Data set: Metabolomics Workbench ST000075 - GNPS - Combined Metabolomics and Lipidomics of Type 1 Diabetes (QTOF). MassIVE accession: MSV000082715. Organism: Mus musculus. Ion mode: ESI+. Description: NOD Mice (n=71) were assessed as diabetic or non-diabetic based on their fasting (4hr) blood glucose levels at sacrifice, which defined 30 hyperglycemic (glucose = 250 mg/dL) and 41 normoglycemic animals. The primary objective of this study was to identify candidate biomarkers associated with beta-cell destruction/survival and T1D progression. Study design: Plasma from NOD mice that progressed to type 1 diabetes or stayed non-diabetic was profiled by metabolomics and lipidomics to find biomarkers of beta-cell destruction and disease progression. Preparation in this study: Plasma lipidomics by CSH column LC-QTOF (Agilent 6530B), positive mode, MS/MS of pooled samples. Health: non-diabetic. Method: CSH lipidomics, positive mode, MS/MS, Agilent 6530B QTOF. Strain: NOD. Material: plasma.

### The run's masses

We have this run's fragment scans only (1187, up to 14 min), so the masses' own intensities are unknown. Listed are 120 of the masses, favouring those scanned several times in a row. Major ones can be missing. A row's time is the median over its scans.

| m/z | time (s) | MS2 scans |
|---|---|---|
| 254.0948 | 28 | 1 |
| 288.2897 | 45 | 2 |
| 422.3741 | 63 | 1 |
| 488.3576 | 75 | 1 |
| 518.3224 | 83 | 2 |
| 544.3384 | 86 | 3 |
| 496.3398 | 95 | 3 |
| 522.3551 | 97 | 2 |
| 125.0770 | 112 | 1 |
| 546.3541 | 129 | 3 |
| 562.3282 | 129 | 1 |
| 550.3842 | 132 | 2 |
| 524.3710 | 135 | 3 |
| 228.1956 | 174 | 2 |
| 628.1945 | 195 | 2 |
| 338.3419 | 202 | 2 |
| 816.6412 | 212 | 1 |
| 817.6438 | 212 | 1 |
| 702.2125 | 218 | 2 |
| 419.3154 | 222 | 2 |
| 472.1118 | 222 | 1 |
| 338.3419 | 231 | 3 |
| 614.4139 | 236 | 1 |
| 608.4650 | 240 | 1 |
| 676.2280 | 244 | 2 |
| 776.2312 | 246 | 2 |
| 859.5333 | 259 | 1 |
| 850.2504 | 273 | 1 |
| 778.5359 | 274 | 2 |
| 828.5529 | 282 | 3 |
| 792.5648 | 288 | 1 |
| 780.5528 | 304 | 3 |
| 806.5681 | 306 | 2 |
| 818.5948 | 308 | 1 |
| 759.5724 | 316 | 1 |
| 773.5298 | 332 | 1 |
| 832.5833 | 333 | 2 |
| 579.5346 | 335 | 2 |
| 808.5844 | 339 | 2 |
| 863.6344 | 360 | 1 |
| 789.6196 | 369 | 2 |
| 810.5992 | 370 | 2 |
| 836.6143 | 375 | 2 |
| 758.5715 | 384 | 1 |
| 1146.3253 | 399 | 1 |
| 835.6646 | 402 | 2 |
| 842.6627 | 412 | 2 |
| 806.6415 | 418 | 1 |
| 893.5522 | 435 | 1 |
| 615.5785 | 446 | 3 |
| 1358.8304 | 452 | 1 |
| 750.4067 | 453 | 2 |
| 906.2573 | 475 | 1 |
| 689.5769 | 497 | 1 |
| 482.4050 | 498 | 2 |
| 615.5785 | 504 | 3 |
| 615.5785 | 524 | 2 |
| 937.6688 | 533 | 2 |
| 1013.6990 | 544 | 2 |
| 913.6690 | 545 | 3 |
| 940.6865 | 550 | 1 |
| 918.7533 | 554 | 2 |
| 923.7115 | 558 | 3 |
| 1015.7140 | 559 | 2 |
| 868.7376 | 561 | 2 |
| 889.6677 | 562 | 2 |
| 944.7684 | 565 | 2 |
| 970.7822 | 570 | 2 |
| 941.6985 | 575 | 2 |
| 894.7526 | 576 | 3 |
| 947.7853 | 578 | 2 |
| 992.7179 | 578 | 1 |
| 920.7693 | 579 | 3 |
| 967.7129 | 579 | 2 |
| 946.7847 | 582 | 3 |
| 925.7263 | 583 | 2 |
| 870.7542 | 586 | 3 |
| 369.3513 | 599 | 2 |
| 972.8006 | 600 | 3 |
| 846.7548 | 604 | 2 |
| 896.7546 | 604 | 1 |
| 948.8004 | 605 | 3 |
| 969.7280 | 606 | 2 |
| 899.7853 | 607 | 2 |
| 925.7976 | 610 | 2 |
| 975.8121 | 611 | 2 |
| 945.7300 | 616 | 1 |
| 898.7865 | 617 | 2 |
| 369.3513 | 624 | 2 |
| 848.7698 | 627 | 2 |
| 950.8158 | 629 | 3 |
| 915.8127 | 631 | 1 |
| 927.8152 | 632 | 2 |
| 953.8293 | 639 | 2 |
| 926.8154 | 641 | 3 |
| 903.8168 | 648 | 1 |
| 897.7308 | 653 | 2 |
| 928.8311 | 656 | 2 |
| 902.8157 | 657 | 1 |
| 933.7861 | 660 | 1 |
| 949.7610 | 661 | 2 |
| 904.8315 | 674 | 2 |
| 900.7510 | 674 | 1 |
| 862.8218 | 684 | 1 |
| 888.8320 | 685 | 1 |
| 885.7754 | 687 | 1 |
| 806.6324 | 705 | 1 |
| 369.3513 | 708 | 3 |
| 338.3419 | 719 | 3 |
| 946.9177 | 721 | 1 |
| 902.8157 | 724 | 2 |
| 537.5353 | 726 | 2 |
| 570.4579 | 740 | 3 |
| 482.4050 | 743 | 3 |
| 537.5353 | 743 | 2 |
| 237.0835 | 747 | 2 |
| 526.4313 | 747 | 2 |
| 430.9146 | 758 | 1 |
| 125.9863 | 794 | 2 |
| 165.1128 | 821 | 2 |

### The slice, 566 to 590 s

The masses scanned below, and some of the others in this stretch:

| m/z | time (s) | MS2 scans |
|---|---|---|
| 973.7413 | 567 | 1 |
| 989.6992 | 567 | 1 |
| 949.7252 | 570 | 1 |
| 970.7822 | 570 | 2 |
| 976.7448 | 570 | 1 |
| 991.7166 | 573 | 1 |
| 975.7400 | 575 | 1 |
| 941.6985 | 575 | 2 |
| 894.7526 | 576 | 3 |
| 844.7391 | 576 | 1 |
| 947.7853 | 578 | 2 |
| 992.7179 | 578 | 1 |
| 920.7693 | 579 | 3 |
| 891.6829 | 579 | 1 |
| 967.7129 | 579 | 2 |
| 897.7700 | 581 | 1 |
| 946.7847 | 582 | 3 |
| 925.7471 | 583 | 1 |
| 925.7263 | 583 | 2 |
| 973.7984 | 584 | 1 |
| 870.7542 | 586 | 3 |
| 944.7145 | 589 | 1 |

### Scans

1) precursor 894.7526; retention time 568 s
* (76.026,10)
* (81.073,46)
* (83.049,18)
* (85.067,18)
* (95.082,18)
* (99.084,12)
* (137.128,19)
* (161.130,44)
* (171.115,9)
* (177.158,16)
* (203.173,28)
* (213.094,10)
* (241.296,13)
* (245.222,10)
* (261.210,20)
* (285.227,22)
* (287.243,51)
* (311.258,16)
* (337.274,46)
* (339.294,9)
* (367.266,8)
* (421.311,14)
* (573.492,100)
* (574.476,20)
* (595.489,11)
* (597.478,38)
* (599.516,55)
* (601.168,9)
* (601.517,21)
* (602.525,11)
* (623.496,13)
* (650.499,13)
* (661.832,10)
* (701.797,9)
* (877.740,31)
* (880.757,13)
Ion formula C57H100NO6+; adduct and structure open.

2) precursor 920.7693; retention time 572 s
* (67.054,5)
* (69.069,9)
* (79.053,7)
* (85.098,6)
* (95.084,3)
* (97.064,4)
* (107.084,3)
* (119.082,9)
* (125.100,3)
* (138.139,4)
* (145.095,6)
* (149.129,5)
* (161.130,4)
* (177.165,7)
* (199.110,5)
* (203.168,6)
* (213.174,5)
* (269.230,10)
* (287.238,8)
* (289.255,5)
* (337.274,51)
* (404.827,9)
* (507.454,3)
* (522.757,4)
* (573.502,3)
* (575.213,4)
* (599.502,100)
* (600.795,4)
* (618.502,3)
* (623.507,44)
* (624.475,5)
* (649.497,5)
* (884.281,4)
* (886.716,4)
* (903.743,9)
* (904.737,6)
Level 3: TG 56:8 | C59H98O6 | [M+NH4]+.
Peak formulas, by exact mass:
  904.737 C58H98NO6+ (loss of CH4)
  903.743 C59H99O6+ (loss of NH3)
  599.502 C39H67O4+
  337.274 C21H37O3+
  97.064 C6H9O+
  79.053 C6H7+
  69.069 C5H9+
  67.054 C5H7+

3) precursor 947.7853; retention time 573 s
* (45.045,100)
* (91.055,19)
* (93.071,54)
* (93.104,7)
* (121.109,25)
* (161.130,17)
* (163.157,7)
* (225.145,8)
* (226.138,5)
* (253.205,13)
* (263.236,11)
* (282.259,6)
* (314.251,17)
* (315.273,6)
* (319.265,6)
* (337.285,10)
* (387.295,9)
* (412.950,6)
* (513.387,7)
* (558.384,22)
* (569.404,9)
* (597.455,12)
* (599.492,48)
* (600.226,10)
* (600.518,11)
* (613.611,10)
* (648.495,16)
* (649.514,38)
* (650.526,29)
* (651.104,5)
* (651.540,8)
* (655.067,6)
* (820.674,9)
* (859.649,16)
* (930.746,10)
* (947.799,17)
Ion formula C61H104NO6+; adduct and structure open. The selected precursor is its M+1 isotope peak.

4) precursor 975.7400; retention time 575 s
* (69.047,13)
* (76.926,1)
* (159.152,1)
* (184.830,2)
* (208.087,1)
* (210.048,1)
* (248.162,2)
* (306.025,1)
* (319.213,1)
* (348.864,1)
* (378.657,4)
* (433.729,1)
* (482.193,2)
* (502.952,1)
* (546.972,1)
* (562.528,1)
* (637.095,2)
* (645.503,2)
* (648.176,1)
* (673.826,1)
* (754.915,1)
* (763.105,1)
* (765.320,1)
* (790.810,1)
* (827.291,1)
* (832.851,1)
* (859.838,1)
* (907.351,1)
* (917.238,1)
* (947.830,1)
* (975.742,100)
Ion formula C63H100NaO6+; adduct and structure open. Another ion of the same compound would help confirm this.

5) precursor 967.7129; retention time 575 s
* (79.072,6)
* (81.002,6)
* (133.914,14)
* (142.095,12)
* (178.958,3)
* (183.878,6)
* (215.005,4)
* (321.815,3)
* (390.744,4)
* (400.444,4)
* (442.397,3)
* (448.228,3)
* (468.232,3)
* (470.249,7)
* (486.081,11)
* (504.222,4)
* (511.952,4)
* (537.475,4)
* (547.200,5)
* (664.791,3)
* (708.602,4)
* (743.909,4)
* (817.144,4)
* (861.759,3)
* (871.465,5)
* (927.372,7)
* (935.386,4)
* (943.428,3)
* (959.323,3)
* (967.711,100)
Best ion formula, uncertain: C61H100KO6+. Another ion of the same compound would help confirm this.

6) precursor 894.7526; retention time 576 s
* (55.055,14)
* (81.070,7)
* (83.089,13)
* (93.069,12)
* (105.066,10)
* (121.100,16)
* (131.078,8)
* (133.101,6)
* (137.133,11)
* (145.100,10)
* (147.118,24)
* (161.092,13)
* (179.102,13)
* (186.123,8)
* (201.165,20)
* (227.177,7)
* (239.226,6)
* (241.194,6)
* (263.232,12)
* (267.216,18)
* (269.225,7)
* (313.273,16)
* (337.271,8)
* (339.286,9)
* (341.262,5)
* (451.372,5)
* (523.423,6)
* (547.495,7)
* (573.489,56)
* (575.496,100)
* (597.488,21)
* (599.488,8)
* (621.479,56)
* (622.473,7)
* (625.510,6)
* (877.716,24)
Ion formula C57H100NO6+; adduct and structure open.

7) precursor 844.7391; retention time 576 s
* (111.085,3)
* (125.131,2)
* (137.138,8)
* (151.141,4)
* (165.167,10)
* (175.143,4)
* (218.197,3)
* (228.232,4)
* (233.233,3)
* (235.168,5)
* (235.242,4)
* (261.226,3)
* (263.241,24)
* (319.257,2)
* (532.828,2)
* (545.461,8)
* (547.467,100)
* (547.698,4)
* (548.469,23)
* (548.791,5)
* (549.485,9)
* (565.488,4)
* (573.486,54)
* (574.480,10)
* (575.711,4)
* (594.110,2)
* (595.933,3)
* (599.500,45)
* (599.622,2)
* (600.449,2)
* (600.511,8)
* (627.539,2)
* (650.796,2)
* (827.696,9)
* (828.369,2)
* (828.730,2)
Ion formula C53H98NO6+; adduct and structure open.

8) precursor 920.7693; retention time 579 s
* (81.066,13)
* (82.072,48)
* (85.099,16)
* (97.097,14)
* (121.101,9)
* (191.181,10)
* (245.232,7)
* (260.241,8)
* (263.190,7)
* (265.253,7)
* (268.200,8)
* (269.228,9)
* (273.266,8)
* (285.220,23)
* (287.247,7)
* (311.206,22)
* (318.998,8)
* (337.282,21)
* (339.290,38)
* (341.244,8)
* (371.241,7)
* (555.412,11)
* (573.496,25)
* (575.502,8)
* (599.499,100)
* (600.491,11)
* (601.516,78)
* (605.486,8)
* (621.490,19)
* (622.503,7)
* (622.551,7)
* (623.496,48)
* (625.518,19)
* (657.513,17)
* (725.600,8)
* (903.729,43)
Ion formula C59H102NO6+; adduct and structure open.

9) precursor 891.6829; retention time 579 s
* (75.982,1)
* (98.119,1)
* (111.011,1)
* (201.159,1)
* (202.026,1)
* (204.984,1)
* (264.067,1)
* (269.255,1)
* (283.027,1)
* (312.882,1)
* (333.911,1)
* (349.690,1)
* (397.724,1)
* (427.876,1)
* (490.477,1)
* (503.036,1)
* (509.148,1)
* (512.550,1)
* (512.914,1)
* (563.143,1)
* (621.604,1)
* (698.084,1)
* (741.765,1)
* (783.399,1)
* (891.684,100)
Best ion formula, uncertain: C55H96KO6+. Another ion of the same compound would help confirm this.

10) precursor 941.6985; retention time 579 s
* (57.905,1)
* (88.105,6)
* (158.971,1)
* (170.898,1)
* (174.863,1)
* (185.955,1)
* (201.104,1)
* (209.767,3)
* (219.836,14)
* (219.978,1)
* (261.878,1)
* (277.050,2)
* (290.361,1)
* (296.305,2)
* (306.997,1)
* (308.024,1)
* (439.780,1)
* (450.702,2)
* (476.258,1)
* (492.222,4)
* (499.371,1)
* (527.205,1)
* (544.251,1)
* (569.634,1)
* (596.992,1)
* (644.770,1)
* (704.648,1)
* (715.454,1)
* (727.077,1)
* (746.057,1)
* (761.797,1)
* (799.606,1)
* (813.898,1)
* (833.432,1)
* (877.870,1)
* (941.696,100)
Appears at about the same time as scan 2, and the two masses fit one molecule, C59H98O6, as [M+NH4]+ there and [M+K]+ here. The ion is then C59H98KO6+.

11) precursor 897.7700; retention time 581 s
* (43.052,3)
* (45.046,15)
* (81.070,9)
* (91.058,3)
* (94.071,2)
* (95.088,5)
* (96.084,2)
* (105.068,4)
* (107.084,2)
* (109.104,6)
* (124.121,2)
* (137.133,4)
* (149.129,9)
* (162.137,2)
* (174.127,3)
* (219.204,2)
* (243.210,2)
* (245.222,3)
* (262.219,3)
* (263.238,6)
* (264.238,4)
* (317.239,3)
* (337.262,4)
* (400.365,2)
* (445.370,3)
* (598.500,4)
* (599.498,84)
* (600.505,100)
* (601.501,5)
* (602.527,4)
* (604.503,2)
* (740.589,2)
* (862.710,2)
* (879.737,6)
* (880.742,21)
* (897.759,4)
Best ion formula, uncertain: C57H102NO6+. The selected precursor is its M+1 isotope peak.

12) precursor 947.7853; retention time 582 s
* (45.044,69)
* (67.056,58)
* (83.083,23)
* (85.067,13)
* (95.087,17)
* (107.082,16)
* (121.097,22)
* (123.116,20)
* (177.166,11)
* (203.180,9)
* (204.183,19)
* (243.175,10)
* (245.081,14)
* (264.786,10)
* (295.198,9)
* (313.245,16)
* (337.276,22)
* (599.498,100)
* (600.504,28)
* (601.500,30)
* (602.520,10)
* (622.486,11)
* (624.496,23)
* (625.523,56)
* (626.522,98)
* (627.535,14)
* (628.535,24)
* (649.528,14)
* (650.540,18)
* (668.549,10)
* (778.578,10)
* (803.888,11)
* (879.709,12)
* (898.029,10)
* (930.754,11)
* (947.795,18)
Ion formula C61H104NO6+; adduct and structure open. The selected precursor is its M+1 isotope peak.

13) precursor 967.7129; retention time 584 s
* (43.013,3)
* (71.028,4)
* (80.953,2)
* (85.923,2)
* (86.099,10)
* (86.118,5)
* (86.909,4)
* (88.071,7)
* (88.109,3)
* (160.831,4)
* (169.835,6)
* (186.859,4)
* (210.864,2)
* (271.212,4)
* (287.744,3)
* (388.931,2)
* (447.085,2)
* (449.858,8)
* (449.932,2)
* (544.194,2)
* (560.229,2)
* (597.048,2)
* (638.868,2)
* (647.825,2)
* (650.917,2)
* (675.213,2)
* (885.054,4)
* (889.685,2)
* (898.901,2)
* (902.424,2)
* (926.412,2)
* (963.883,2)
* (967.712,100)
Best ion formula, uncertain: C61H100KO6+. Another ion of the same compound would help confirm this.

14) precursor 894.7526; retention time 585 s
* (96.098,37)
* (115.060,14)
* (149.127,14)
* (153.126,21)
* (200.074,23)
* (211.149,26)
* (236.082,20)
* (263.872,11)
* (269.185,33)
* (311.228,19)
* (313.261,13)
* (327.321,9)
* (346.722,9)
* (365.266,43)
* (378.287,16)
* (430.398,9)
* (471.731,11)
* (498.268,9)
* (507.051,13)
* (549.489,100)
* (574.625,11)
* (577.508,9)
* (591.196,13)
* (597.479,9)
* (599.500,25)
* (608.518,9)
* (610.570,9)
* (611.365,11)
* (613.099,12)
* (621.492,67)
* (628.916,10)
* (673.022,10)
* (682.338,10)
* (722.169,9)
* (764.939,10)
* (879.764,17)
Ion formula C57H100NO6+; adduct and structure open. Class: Glycerolipids.
Peak formulas, by exact mass:
  621.492 C37H67NO6+•
  599.500 C39H67O4+
  549.489 C35H65O4+
  378.287 C19H40NO6+
  365.266 C22H37O4+
  236.082 C16H12O2+•
  211.149 C16H19+
  153.126 C10H17O+

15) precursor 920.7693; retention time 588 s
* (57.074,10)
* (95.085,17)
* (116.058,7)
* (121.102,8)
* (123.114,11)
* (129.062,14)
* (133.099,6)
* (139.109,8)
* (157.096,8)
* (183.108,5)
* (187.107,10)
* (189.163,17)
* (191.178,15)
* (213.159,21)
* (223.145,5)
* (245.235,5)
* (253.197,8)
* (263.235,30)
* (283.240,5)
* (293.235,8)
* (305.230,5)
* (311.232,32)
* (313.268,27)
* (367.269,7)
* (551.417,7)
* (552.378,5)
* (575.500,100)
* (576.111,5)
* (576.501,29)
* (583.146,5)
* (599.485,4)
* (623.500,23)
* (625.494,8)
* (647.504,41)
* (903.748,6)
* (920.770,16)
Ion formula C59H102NO6+; adduct and structure open. Class: Glycerolipids.
Peak formulas, by exact mass:
  920.770 C59H102NO6+ precursor
  647.504 C43H67O4+
  623.500 C41H67O4+
  575.500 C37H67O4+
  263.235 C18H31O+
  191.178 C14H23+
  189.163 C14H21+
  121.102 C9H13+
  95.085 C7H11+

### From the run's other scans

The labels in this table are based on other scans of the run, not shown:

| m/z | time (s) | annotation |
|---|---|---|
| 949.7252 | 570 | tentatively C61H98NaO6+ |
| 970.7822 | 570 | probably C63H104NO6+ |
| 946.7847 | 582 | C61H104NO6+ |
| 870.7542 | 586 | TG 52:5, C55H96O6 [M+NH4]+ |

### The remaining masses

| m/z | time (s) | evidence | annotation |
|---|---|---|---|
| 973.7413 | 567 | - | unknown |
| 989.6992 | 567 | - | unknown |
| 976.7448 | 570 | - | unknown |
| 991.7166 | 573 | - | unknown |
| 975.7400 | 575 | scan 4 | probably C63H100NaO6+ |
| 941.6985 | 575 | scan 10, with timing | probably [M+K]+ of the molecule that gives 920.7693 (TG 56:8) |
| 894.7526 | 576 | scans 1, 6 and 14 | probably C57H100NO6+ |
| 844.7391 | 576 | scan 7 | probably C53H98NO6+ |
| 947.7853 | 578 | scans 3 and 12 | perhaps an isotope peak of C61H104NO6+ |
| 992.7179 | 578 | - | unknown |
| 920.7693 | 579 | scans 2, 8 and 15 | TG 56:8, C59H98O6 [M+NH4]+ |
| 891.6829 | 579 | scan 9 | tentatively C55H96KO6+ |
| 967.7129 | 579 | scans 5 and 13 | tentatively C61H100KO6+ |
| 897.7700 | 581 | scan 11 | perhaps an isotope peak of C57H102NO6+ |
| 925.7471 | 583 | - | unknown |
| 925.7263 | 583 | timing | probably [M+Na]+ of the molecule that gives 920.7693 (TG 56:8) |
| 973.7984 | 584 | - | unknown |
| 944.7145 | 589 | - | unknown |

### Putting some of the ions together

- At 579 s, 3 masses probably come from one molecule, TG 56:8 (C59H98O6): 920.7693 [M+NH4]+, 925.7263 [M+Na]+ and 941.6985 [M+K]+.